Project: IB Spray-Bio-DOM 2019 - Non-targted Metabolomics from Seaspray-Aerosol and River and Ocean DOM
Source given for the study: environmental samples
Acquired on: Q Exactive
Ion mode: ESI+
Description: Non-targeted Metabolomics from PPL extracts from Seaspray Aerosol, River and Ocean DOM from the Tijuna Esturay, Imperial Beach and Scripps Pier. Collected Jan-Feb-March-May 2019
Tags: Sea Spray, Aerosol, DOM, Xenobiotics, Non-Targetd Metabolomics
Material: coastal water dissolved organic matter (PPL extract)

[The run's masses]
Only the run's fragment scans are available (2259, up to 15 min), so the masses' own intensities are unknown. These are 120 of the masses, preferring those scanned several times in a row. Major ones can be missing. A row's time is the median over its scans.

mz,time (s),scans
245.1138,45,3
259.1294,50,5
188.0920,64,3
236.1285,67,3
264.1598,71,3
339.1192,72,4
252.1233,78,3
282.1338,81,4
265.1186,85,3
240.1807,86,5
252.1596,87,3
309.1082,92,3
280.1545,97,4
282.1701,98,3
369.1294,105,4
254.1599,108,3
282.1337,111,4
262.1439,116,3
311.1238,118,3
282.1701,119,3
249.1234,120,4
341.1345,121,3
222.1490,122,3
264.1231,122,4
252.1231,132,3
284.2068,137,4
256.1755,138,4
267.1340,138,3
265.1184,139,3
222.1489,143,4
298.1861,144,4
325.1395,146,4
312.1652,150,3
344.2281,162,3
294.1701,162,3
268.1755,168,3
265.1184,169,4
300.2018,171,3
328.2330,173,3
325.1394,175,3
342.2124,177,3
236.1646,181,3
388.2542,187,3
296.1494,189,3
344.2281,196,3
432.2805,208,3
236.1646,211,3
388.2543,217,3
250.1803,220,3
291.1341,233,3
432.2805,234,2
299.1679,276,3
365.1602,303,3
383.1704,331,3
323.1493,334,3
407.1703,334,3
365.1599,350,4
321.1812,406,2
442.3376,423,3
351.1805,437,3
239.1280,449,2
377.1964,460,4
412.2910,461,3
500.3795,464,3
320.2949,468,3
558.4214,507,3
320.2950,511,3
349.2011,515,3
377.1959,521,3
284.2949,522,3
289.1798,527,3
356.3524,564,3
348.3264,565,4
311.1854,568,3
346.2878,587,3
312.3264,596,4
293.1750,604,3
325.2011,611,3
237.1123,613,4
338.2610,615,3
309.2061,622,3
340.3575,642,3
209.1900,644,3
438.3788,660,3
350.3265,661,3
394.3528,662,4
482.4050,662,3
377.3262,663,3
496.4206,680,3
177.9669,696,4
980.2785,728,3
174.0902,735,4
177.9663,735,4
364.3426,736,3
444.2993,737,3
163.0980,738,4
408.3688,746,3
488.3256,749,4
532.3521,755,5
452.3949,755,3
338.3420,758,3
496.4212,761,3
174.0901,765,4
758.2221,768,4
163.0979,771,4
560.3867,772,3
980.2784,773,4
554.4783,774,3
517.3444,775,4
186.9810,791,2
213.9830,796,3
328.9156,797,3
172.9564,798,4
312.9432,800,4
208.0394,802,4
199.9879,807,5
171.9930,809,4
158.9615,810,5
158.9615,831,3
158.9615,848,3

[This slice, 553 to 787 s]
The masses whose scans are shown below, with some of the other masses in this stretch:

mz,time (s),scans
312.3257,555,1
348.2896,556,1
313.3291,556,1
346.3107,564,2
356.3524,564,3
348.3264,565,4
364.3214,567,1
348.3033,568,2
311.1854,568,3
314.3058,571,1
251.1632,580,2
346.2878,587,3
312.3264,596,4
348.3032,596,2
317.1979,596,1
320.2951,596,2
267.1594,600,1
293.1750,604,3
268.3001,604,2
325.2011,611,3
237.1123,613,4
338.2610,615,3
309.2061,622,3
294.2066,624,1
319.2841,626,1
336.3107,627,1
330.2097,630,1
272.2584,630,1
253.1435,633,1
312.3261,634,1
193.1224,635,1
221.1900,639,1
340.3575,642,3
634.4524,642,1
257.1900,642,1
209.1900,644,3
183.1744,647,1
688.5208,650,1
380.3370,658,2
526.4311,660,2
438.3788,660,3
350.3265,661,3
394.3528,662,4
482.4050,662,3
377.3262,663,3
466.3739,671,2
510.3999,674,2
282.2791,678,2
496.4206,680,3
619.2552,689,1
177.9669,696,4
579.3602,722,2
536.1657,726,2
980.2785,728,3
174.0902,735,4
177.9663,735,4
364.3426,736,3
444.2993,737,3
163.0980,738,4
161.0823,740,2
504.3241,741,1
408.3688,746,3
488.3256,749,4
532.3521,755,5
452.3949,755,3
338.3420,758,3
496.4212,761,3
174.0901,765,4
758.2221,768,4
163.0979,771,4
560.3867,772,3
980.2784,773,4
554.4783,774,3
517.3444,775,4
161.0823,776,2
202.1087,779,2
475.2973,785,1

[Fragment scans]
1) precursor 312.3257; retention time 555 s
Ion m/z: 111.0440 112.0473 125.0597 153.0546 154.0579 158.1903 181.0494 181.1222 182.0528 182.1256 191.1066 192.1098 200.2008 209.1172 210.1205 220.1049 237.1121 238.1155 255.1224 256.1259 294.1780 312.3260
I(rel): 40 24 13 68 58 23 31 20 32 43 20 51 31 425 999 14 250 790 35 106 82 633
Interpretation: Tentative composition C20H42NO+. Much of the strong signal is not assigned to this ion.

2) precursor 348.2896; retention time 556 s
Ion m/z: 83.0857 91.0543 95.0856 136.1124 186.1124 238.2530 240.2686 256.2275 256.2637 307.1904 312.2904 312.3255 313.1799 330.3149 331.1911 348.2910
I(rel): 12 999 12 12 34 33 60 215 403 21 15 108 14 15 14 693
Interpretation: C22H38NO2+; most likely C22H38NO2 as [M]+. No structure assigned.
Peaks: 91.0543 = C7H7+ | 240.2686 = C16H34N+ (C6H4O2 lost) | 256.2275 = C15H30NO2+ (C7H8 lost) | 256.2637 = C16H34NO+ (C6H4O lost) | 348.2910 = C22H38NO2+ (precursor)
Possible structures for C22H38NO2 [M]+ (probability): C[N+](C)(CCCCCCCCCCCCC(=O)O)Cc1ccccc1 (in silico): 0.14 | Benzyl-(1-methoxycarbonyl-undecyl)-dimethyl-ammonium, CCCCCCCCCCC(C(=O)OC)[N+](C)(C)Cc1ccccc1: 0.12 | none of these: 0.74

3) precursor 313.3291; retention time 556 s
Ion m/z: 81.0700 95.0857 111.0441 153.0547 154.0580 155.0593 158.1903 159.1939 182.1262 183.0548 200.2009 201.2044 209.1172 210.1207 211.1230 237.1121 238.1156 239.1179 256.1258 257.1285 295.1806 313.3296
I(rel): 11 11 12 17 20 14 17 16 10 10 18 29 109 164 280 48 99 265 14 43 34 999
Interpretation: No formula scored well. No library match.

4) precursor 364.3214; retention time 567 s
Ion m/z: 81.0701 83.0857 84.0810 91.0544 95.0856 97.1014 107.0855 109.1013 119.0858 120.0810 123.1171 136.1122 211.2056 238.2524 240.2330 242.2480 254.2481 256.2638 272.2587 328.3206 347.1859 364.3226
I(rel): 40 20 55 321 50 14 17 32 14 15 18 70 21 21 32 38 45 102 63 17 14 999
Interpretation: C23H42NO2+; most likely C23H42NO2 as [M]+. No structure assigned.
Peaks: 81.0701 = C6H9+ | 83.0857 = C6H11+ | 84.0810 = C5H10N+ | 91.0544 = C7H7+ | 95.0856 = C7H11+ | 97.1014 = C7H13+ | 107.0855 = C8H11+ | 109.1013 = C8H13+ | 119.0858 = C9H11+ | 120.0810 = C8H10N+ | 123.1171 = C9H15+ | 136.1122 = C9H14N+ | 211.2056 = C14H27O+ (C9H15NO lost) | 238.2524 = C16H32N+ (C7H10O2 lost) | 240.2330 = C15H30NO+ (C8H12O lost) | 242.2480 = C15H32NO+ (C8H10O lost) | 254.2481 = C16H32NO+ (C7H10O lost) | 256.2638 = C16H34NO+ (C7H8O lost) | 272.2587 = C16H34NO2+ (C7H8 lost) | 364.3226 = C23H42NO2+ (precursor)

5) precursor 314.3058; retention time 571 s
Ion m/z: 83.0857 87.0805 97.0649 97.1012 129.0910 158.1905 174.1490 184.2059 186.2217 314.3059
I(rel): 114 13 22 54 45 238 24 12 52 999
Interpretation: C19H40NO2+; most likely C19H40NO2 as [M]+. No structure assigned.
Peaks: 83.0857 = C6H11+ | 87.0805 = C5H11O+ | 97.0649 = C6H9O+ | 97.1012 = C7H13+ | 129.0910 = C7H13O2+ (C12H27N lost) | 158.1905 = C10H24N+ (C9H16O2 lost) | 174.1490 = C9H20NO2+ (C10H20 lost) | 184.2059 = C12H26N+ (C7H14O2 lost) | 186.2217 = C12H28N+ (C7H12O2 lost) | 314.3059 = C19H40NO2+ (precursor)
Possible structures for C19H40NO2 [M]+ (probability): CCCCCCCCCC[N+](C)(C)CCCCCC(=O)OC (in silico): 0.11 | none of these: 0.89

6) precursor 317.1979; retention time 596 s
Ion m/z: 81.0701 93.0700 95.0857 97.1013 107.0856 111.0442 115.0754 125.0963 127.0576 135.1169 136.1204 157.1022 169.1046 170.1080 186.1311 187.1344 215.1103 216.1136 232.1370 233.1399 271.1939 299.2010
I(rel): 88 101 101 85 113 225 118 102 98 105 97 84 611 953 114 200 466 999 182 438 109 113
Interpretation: Tentative composition C16H30NO3S+. What was isolated is the M+1 isotope of that ion.

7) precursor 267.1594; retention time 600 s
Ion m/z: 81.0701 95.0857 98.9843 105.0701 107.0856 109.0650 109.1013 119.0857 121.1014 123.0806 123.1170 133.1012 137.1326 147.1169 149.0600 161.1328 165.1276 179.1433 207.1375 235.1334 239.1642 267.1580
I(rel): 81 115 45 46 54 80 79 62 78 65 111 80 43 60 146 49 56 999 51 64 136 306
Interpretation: C15H23O4+; most likely C15H22O4 as [M+H]+. No structure assigned.
Peaks: 81.0701 = C6H9+ (C9H14O4 lost) | 95.0857 = C7H11+ (C8H12O4 lost) | 105.0701 = C8H9+ (C7H14O4 lost) | 107.0856 = C8H11+ (C7H12O4 lost) | 109.0650 = C7H9O+ (C8H14O3 lost) | 109.1013 = C8H13+ (C7H10O4 lost) | 119.0857 = C9H11+ (C6H12O4 lost) | 121.1014 = C9H13+ (C6H10O4 lost) | 123.0806 = C8H11O+ (C7H12O3 lost) | 123.1170 = C9H15+ (C6H8O4 lost) | 133.1012 = C10H13+ (C5H10O4 lost) | 137.1326 = C10H17+ (C5H6O4 lost) | 147.1169 = C11H15+ (C4H8O4 lost) | 149.0600 = C9H9O2+ (C6H14O2 lost) | 161.1328 = C12H17+ (C3H6O4 lost) | 165.1276 = C11H17O+ (C4H6O3 lost) | 179.1433 = C12H19O+ (C3H4O3 lost) | 207.1375 = C13H19O2+ (C2H4O2 lost) | 235.1334 = C14H19O3+ (CH4O lost) | 239.1642 = C14H23O3+ (CO lost) | 267.1580 = C15H23O4+ (precursor)
Possible structures for C15H22O4 [M+H]+ (probability): 2-(2-butoxyethoxy)ethyl benzoate, CCCCOCCOCCOC(=O)c1ccccc1: 0.26 | none of these: 0.74

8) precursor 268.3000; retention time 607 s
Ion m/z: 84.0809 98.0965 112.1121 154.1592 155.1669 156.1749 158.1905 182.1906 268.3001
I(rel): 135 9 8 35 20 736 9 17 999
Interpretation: The ion is C18H38N+.
Peaks: 84.0809 = C5H10N+ (C13H28 lost) | 154.1592 = C10H20N+ (C8H18 lost) | 156.1749 = C10H22N+ (C8H16 lost) | 268.3001 = C18H38N+ (precursor)

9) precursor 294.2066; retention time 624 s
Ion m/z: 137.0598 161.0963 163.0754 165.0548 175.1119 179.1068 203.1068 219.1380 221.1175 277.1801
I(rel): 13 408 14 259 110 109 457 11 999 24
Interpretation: The ion is C17H28NO3+. Class: Benzene and substituted derivatives.
Peaks: 161.0963 = C11H13O+ (C6H15NO2 lost) | 165.0548 = C9H9O3+ (C8H19N lost) | 175.1119 = C12H15O+ (C5H13NO2 lost) | 179.1068 = C11H15O2+ (C6H13NO lost) | 221.1175 = C13H17O3+ (C4H11N lost)

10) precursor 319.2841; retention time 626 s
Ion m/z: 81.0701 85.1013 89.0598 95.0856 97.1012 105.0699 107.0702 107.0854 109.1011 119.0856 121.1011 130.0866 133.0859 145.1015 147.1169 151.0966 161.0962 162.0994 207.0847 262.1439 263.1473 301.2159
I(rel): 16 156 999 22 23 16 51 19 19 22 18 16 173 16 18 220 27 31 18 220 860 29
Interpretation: C18H39O4+; most likely C18H38O4 as [M+H]+. No structure assigned.
Peaks: 85.1013 = C6H13+ | 107.0702 = C4H11O3+ | 151.0966 = C6H15O4+ (C12H24 lost)

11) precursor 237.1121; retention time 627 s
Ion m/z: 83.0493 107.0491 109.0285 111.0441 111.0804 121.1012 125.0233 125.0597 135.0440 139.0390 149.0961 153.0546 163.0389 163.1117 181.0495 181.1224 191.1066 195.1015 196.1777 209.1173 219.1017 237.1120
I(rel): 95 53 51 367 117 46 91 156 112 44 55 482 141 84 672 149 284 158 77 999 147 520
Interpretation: The ion is C13H17O4+.
Peaks: 83.0493 = C5H7O+ (C8H10O3 lost) | 107.0491 = C7H7O+ (C6H10O3 lost) | 109.0285 = C6H5O2+ (C7H12O2 lost) | 111.0441 = C6H7O2+ (C7H10O2 lost) | 111.0804 = C7H11O+ (C6H6O3 lost) | 121.1012 = C9H13+ (C4H4O4 lost) | 125.0233 = C6H5O3+ (C7H12O lost) | 125.0597 = C7H9O2+ (C6H8O2 lost) | 135.0440 = C8H7O2+ (C5H10O2 lost) | 139.0390 = C7H7O3+ (C6H10O lost) | 149.0961 = C10H13O+ (C3H4O3 lost) | 153.0546 = C8H9O3+ (C5H8O lost) | 163.0389 = C9H7O3+ (C4H10O lost) | 163.1117 = C11H15O+ (C2H2O3 lost) | 181.0495 = C9H9O4+ (C4H8 lost) | 181.1224 = C11H17O2+ (C2O2 lost) | 191.1066 = C12H15O2+ (CH2O2 lost) | 195.1015 = C11H15O3+ (C2H2O lost) | 209.1173 = C12H17O3+ (CO lost) | 219.1017 = C13H15O3+ (H2O lost) | 237.1120 = C13H17O4+ (precursor)

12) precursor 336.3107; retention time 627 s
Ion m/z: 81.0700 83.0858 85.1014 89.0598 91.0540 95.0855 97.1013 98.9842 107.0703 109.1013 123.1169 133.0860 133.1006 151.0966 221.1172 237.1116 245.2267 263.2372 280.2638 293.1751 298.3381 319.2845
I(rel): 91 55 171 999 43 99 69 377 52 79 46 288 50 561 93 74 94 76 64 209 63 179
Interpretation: Elutes with scan 10, and together they fit one molecule, C18H38O4, as [M+H]+ there and [M+NH4]+ here. Triethylene Glycol Monododecyl Ether, CCCCCCCCCCCCOCCOCCOCCO or a close isomer (C18H38O4, [M+NH4]+).
Peaks: 81.0700 = C6H9+ | 83.0858 = C6H11+ | 85.1014 = C6H13+ | 91.0540 = C7H7+ | 95.0855 = C7H11+ | 97.1013 = C7H13+ | 107.0703 = C4H11O3+ | 109.1013 = C8H13+ | 123.1169 = C9H15+ | 133.1006 = C10H13+ | 151.0966 = C6H15O4+ (C12H27N lost) | 319.2845 = C18H39O4+ (NH3 lost)
Possible structures for C18H38O4 [M+NH4]+ (probability): Triethylene Glycol Monododecyl Ether, CCCCCCCCCCCCOCCOCCOCCO: 0.50 | 2-[2-[2-(3-methylundecoxy)ethoxy]ethoxy]ethanol, CCCCCCCCC(C)CCOCCOCCOCCO: 0.03 | none of these: 0.47

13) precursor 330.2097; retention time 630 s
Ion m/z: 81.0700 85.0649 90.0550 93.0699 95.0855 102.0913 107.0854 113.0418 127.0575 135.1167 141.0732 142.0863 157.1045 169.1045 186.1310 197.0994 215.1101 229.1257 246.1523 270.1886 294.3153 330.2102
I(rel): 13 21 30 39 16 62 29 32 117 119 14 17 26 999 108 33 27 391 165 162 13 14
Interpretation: C17H32NO3S+; most likely C17H31NO3S as [M+H]+. No structure assigned.
Peaks: 102.0913 = C5H12NO+ | 127.0575 = C7H11S+ | 135.1167 = C10H15+ (C7H17NO3S lost) | 169.1045 = C10H17S+ (C7H15NO3 lost) | 186.1310 = C10H20NS+ (C7H12O3 lost) | 229.1257 = C12H21O2S+ (C5H11NO lost) | 246.1523 = C12H24NO2S+ (C5H8O lost) | 270.1886 = C15H28NOS+ (C2H4O2 lost) | 330.2102 = C17H32NO3S+ (precursor)

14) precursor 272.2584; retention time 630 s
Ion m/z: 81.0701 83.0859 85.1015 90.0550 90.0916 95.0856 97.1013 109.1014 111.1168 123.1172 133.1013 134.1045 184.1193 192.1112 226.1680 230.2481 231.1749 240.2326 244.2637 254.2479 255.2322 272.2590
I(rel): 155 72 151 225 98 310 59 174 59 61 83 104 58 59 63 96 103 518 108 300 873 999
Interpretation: C16H34NO2+; most likely C16H33NO2 as [M+H]+. No structure assigned.
Peaks: 81.0701 = C6H9+ | 83.0859 = C6H11+ (C10H23NO2 lost) | 85.1015 = C6H13+ (C10H21NO2 lost) | 90.0550 = C3H8NO2+ (C13H26 lost) | 90.0916 = C4H12NO+ (C12H22O lost) | 95.0856 = C7H11+ | 97.1013 = C7H13+ (C9H21NO2 lost) | 109.1014 = C8H13+ | 111.1168 = C8H15+ (C8H19NO2 lost) | 123.1172 = C9H15+ | 133.1013 = C10H13+ | 230.2481 = C14H32NO+ (C2H2O lost) | 240.2326 = C15H30NO+ (CH4O lost) | 244.2637 = C15H34NO+ (CO lost) | 254.2479 = C16H32NO+ (H2O lost) | 255.2322 = C16H31O2+ (NH3 lost) | 272.2590 = C16H34NO2+ (precursor)
Possible structures for C16H33NO2 [M+H]+ (probability): Myristoyl Ethanolamide, CCCCCCCCCCCCCC(=O)NCCO: 0.11 | none of these: 0.89

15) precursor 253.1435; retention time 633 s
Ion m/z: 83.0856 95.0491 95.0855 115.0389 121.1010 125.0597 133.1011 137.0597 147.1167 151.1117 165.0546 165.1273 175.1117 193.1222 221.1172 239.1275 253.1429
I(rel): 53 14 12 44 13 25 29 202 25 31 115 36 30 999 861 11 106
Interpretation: The ion is C14H21O4+.
Peaks: 83.0856 = C6H11+ (C8H10O4 lost) | 115.0389 = C5H7O3+ (C9H14O lost) | 137.0597 = C8H9O2+ (C6H12O2 lost) | 165.0546 = C9H9O3+ (C5H12O lost) | 193.1222 = C12H17O2+ (C2H4O2 lost) | 221.1172 = C13H17O3+ (CH4O lost) | 253.1429 = C14H21O4+ (precursor)

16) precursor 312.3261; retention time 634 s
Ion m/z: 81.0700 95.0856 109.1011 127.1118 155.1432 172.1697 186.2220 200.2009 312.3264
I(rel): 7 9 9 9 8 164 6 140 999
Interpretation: The ion is C20H42NO+.
Peaks: 81.0700 = C6H9+ | 95.0856 = C7H11+ | 109.1011 = C8H13+ | 127.1118 = C8H15O+ (C12H27N lost) | 155.1432 = C10H19O+ (C10H23N lost) | 172.1697 = C10H22NO+ (C10H20 lost) | 200.2009 = C12H26NO+ (C8H16 lost) | 312.3264 = C20H42NO+ (precursor)

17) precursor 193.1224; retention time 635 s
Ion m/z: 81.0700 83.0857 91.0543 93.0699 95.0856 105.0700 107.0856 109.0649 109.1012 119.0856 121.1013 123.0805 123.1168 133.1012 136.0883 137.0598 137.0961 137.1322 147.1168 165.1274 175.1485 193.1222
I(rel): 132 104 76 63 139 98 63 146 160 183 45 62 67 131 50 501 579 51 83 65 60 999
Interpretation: The ion is C12H17O2+.
Peaks: 81.0700 = C6H9+ (C6H8O2 lost) | 83.0857 = C6H11+ (C6H6O2 lost) | 91.0543 = C7H7+ (C5H10O2 lost) | 93.0699 = C7H9+ (C5H8O2 lost) | 95.0856 = C7H11+ (C5H6O2 lost) | 105.0700 = C8H9+ (C4H8O2 lost) | 107.0856 = C8H11+ (C4H6O2 lost) | 109.0649 = C7H9O+ (C5H8O lost) | 109.1012 = C8H13+ (C4H4O2 lost) | 119.0856 = C9H11+ (C3H6O2 lost) | 121.1013 = C9H13+ (C3H4O2 lost) | 123.0805 = C8H11O+ (C4H6O lost) | 123.1168 = C9H15+ (C3H2O2 lost) | 133.1012 = C10H13+ (C2H4O2 lost) | 137.0598 = C8H9O2+ (C4H8 lost) | 137.0961 = C9H13O+ (C3H4O lost) | 137.1322 = C10H17+ (C2O2 lost) | 147.1168 = C11H15+ (CH2O2 lost) | 165.1274 = C11H17O+ (CO lost) | 193.1222 = C12H17O2+ (precursor)

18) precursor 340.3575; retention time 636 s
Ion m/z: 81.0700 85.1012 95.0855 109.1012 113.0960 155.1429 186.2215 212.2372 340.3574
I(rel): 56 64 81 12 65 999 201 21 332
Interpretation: The ion is C22H46NO+.
Peaks: 81.0700 = C6H9+ | 85.1012 = C6H13+ | 95.0855 = C7H11+ | 113.0960 = C7H13O+ | 155.1429 = C10H19O+ (C12H27N lost) | 186.2215 = C12H28N+ (C10H18O lost) | 340.3574 = C22H46NO+ (precursor)

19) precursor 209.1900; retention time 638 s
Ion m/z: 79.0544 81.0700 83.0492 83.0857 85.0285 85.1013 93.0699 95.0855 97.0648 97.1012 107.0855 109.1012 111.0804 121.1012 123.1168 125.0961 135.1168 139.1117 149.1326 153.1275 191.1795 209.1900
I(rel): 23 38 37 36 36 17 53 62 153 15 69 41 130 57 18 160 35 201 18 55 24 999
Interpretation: The ion is C14H25O+.
Peaks: 79.0544 = C6H7+ (C8H18O lost) | 81.0700 = C6H9+ (C8H16O lost) | 83.0492 = C5H7O+ (C9H18 lost) | 83.0857 = C6H11+ (C8H14O lost) | 85.1013 = C6H13+ (C8H12O lost) | 93.0699 = C7H9+ (C7H16O lost) | 95.0855 = C7H11+ (C7H14O lost) | 97.0648 = C6H9O+ (C8H16 lost) | 97.1012 = C7H13+ (C7H12O lost) | 107.0855 = C8H11+ (C6H14O lost) | 109.1012 = C8H13+ (C6H12O lost) | 111.0804 = C7H11O+ (C7H14 lost) | 121.1012 = C9H13+ (C5H12O lost) | 123.1168 = C9H15+ (C5H10O lost) | 125.0961 = C8H13O+ (C6H12 lost) | 135.1168 = C10H15+ (C4H10O lost) | 139.1117 = C9H15O+ (C5H10 lost) | 149.1326 = C11H17+ (C3H8O lost) | 153.1275 = C10H17O+ (C4H8 lost) | 191.1795 = C14H23+ (H2O lost) | 209.1900 = C14H25O+ (precursor)

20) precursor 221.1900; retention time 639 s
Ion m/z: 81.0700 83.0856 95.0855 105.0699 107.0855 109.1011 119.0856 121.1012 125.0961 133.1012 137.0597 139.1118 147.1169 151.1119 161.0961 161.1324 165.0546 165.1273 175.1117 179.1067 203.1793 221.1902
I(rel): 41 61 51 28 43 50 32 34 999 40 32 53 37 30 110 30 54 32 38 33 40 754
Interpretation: The ion is C15H25O+.
Peaks: 81.0700 = C6H9+ (C9H16O lost) | 83.0856 = C6H11+ (C9H14O lost) | 95.0855 = C7H11+ (C8H14O lost) | 107.0855 = C8H11+ (C7H14O lost) | 109.1011 = C8H13+ (C7H12O lost) | 125.0961 = C8H13O+ (C7H12 lost) | 133.1012 = C10H13+ (C5H12O lost) | 139.1118 = C9H15O+ (C6H10 lost) | 221.1902 = C15H25O+ (precursor)

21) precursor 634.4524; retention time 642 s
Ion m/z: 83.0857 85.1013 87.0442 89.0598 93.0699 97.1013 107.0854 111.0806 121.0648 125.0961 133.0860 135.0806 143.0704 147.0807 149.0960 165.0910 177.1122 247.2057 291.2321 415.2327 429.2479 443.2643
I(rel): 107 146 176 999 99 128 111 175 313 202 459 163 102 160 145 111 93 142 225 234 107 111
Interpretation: Nonoxynol-9, CCCCCCCCCc1ccc(OCCOCCOCCOCCOCCOCCOCCOCCOCCO)cc1 or a close isomer (C33H60O10, [M+NH4]+).
Peaks: 83.0857 = C6H11+ | 85.1013 = C6H13+ | 87.0442 = C4H7O2+ | 89.0598 = C4H9O2+ | 93.0699 = C7H9+ | 97.1013 = C7H13+ | 107.0854 = C8H11+ | 111.0806 = C7H11O+ | 121.0648 = C8H9O+ | 125.0961 = C8H13O+ | 133.0860 = C6H13O3+ | 135.0806 = C9H11O+ | 143.0704 = C7H11O3+ | 147.0807 = C10H11O+ | 149.0960 = C10H13O+ | 165.0910 = C10H13O2+ | 177.1122 = C8H17O4+ | 247.2057 = C17H27O+ | 291.2321 = C19H31O2+

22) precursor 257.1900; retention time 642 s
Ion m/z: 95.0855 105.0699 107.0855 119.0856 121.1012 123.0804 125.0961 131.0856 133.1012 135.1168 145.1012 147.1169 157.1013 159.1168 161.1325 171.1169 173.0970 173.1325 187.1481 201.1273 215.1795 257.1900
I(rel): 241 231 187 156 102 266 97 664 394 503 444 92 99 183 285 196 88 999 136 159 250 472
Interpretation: The ion is C18H25O+.
Peaks: 95.0855 = C7H11+ (C11H14O lost) | 105.0699 = C8H9+ (C10H16O lost) | 107.0855 = C8H11+ (C10H14O lost) | 119.0856 = C9H11+ (C9H14O lost) | 121.1012 = C9H13+ (C9H12O lost) | 123.0804 = C8H11O+ (C10H14 lost) | 125.0961 = C8H13O+ (C10H12 lost) | 131.0856 = C10H11+ (C8H14O lost) | 133.1012 = C10H13+ (C8H12O lost) | 135.1168 = C10H15+ (C8H10O lost) | 145.1012 = C11H13+ (C7H12O lost) | 147.1169 = C11H15+ (C7H10O lost) | 157.1013 = C12H13+ (C6H12O lost) | 159.1168 = C12H15+ (C6H10O lost) | 161.1325 = C12H17+ (C6H8O lost) | 171.1169 = C13H15+ (C5H10O lost) | 173.0970 = C12H13O+ (C6H12 lost) | 173.1325 = C13H17+ (C5H8O lost) | 187.1481 = C14H19+ (C4H6O lost) | 201.1273 = C14H17O+ (C4H8 lost) | 215.1795 = C16H23+ (C2H2O lost) | 257.1900 = C18H25O+ (precursor)

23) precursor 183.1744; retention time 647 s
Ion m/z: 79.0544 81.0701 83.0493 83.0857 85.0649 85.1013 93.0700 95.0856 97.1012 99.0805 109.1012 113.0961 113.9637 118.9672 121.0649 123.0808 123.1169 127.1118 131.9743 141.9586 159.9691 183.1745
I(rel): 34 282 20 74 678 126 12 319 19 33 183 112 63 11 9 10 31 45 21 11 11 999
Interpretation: C12H23O+; most likely C12H22O as [M+H]+. No structure assigned.
Peaks: 79.0544 = C6H7+ | 81.0701 = C6H9+ (C6H14O lost) | 83.0857 = C6H11+ (C6H12O lost) | 85.0649 = C5H9O+ (C7H14 lost) | 85.1013 = C6H13+ (C6H10O lost) | 95.0856 = C7H11+ (C5H12O lost) | 99.0805 = C6H11O+ (C6H12 lost) | 109.1012 = C8H13+ (C4H10O lost) | 113.0961 = C7H13O+ (C5H10 lost) | 123.1169 = C9H15+ (C3H8O lost) | 127.1118 = C8H15O+ (C4H8 lost) | 183.1745 = C12H23O+ (precursor)
Possible structures for C12H22O [M+H]+ (probability): 2-methylundec-2-en-4-one, CCCCCCCC(=O)C=C(C)C: 0.18 | 3-methylundec-2-en-4-one, CC=C(C)C(=O)CCCCCCC: 0.04 | none of these: 0.78

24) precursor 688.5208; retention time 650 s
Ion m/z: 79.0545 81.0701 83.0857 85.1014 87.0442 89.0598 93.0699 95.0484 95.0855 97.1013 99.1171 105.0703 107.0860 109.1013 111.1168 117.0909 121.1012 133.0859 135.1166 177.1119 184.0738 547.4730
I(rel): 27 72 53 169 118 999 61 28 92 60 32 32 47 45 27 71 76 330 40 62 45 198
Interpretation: C34H74NO12+; most likely C34H70O12 as [M+NH4]+. No structure assigned.
Peaks: 81.0701 = C6H9+ | 83.0857 = C6H11+ | 85.1014 = C6H13+ | 87.0442 = C4H7O2+ | 89.0598 = C4H9O2+ | 93.0699 = C7H9+ | 95.0855 = C7H11+ | 97.1013 = C7H13+ | 107.0860 = C8H11+ | 109.1013 = C8H13+ | 117.0909 = C6H13O2+ | 121.1012 = C9H13+ | 133.0859 = C6H13O3+ | 135.1166 = C10H15+ | 177.1119 = C8H17O4+
Possible structures for C34H70O12 [M+NH4]+ (probability): CCCCCCCCCCCCOCCOCCOCCOCCOCCOCCOCCOCCOCCOCCOCCO: 0.50 | none of these: 0.50

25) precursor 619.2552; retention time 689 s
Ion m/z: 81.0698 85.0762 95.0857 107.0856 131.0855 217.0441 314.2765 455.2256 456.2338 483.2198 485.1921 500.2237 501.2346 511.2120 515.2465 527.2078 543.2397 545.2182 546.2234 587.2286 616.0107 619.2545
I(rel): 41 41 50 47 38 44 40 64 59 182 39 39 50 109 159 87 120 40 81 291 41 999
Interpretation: C36H35N4O6+; most likely C36H34N4O6 as [M+H]+. No structure assigned. This scan alone may not settle the call.
Peaks: 81.0698 = C6H9+ | 85.0762 = C4H9N2+ | 95.0857 = C7H11+ | 107.0856 = C8H11+ | 131.0855 = C10H11+ | 455.2256 = C33H29NO+• | 456.2338 = C33H30NO+ (C3H5N3O5 lost) | 500.2237 = C34H30NO3+ (C2H5N3O3 lost) | 515.2465 = C35H33NO3+• | 527.2078 = C33H27N4O3+ (C3H8O3 lost) | 543.2397 = C34H31N4O3+ (C2H4O3 lost) | 545.2182 = C33H29N4O4+ (C3H6O2 lost) | 587.2286 = C35H31N4O5+ (CH4O lost) | 619.2545 = C36H35N4O6+ (precursor)

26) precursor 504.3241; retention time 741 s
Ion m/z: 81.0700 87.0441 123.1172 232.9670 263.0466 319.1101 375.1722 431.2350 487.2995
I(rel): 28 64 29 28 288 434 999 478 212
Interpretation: Tentatively CC(C)(C)c1cc2c(c(C(C)(C)C)c1)OP(=O)(O)Oc1c(cc(C(C)(C)C)cc1C(C)(C)C)C2 (C29H43O4P, [M+NH4]+).
Peaks: 263.0466 = C13H12O4P+ | 319.1101 = C17H20O4P+ (C12H27N lost) | 375.1722 = C21H28O4P+ (C8H19N lost) | 431.2350 = C25H36O4P+ (C4H11N lost)
Possible structures for C29H43O4P [M+NH4]+ (probability): CC(C)(C)c1cc2c(c(C(C)(C)C)c1)OP(=O)(O)Oc1c(cc(C(C)(C)C)cc1C(C)(C)C)C2: 0.63 | none of these: 0.37

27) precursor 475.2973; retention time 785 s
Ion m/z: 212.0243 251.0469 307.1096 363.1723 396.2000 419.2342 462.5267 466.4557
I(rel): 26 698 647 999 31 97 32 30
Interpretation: Tentatively bis(2,4-ditert-butylphenyl) hydrogen phosphate, CC(C)(C)c1ccc(OP(=O)(O)Oc2ccc(C(C)(C)C)cc2C(C)(C)C)c(C(C)(C)C)c1 (C28H43O4P, [M+H]+).
Peaks: 251.0469 = C12H12O4P+ | 307.1096 = C16H20O4P+ (C12H24 lost) | 363.1723 = C20H28O4P+ (C8H16 lost) | 419.2342 = C24H36O4P+ (C4H8 lost)
Possible structures for C28H43O4P [M+H]+ (probability): bis(2,4-ditert-butylphenyl) hydrogen phosphate, CC(C)(C)c1ccc(OP(=O)(O)Oc2ccc(C(C)(C)C)cc2C(C)(C)C)c(C(C)(C)C)c1: 0.59 | none of these: 0.41

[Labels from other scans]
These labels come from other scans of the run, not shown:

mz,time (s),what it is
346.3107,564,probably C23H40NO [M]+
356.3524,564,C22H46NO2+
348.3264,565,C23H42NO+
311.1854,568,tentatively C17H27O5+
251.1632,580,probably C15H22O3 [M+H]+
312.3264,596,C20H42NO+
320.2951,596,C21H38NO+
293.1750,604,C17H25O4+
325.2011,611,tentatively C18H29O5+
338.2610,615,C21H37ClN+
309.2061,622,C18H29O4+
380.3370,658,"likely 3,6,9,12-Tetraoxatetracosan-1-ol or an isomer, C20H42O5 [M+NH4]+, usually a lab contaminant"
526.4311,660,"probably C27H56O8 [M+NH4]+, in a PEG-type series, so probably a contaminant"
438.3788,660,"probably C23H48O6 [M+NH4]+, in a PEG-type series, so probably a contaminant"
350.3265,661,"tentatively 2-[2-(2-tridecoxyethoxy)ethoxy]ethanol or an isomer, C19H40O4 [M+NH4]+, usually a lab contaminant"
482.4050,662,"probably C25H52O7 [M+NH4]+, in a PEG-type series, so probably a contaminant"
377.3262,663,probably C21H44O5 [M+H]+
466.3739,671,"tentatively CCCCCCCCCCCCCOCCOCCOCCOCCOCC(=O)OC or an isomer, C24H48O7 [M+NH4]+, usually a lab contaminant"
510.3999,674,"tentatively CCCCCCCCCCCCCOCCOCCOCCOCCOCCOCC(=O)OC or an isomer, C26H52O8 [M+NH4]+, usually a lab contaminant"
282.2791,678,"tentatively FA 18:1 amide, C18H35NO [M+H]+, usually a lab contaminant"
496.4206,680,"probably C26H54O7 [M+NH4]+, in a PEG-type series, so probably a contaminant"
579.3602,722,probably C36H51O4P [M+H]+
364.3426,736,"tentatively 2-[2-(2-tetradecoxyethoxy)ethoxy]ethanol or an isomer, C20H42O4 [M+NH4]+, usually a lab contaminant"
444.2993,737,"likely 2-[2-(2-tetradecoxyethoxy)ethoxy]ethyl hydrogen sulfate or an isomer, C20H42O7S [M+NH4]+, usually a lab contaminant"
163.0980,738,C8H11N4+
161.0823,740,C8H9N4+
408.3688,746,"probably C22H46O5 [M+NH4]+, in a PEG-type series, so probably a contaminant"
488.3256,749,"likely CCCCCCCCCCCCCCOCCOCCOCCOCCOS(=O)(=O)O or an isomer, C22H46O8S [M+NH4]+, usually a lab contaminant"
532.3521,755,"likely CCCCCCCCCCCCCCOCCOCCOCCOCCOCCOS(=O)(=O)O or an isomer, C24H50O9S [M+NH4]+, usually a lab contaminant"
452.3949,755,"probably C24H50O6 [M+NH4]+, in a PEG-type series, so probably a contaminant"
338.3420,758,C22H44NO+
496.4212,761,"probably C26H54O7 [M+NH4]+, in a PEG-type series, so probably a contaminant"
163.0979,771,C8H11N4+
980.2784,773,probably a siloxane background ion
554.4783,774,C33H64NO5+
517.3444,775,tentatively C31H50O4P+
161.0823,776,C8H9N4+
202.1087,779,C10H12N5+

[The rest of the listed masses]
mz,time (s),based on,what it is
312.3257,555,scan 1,tentatively C20H42NO+ (the spectrum may be mixed)
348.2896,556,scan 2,probably C22H38NO2 [M]+
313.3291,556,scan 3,unlabelled
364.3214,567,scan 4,probably C23H42NO2 [M]+
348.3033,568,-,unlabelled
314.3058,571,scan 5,probably C19H40NO2 [M]+
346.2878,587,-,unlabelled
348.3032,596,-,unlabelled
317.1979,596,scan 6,perhaps an isotope peak of C16H30NO3S+
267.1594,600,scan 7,probably C15H22O4 [M+H]+
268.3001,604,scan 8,C18H38N+
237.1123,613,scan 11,C13H17O4+
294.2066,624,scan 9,C17H28NO3+
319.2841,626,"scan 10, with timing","probably [M+H]+ of the molecule that gives 336.3107 (Triethylene Glycol Monododecyl Ether or an isomer), usually a lab contaminant"
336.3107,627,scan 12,"Triethylene Glycol Monododecyl Ether or an isomer, C18H38O4 [M+NH4]+, usually a lab contaminant"
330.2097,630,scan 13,probably C17H31NO3S [M+H]+
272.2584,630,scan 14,probably C16H33NO2 [M+H]+
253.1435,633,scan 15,C14H21O4+
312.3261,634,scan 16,C20H42NO+
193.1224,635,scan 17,C12H17O2+
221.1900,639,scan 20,C15H25O+
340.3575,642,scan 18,C22H46NO+
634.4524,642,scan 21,"Nonoxynol-9 or an isomer, C33H60O10 [M+NH4]+, usually a lab contaminant"
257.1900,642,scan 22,C18H25O+
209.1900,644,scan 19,C14H25O+
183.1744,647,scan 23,probably C12H22O [M+H]+
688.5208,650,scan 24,"probably C34H70O12 [M+NH4]+, in a PEG-type series, so probably a contaminant"
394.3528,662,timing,probably [M+NH4]+ of the molecule that gives 377.3262 (C21H44O5)
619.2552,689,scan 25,probably C36H34N4O6 [M+H]+
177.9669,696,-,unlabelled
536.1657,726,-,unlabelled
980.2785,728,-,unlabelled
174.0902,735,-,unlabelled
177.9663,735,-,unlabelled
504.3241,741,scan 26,"tentatively CC(C)(C)c1cc2c(c(C(C)(C)C)c1)OP(=O)(O)Oc1c(cc(C(C)(C)C)cc1C(C)(C)C)C2, C29H43O4P [M+NH4]+, usually a lab contaminant"
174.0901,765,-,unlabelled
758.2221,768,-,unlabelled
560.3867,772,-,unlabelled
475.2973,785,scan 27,"tentatively bis(2,4-ditert-butylphenyl) hydrogen phosphate, C28H43O4P [M+H]+, usually a lab contaminant"

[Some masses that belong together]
- At 627 s, 2 masses probably come from one molecule, Triethylene Glycol Monododecyl Ether or an isomer (C18H38O4), usually a lab contaminant: 336.3107 [M+NH4]+ and 319.2841 [M+H]+.
- At 663 s, 2 masses probably come from one molecule, C21H44O5: 377.3262 [M+H]+ and 394.3528 [M+NH4]+.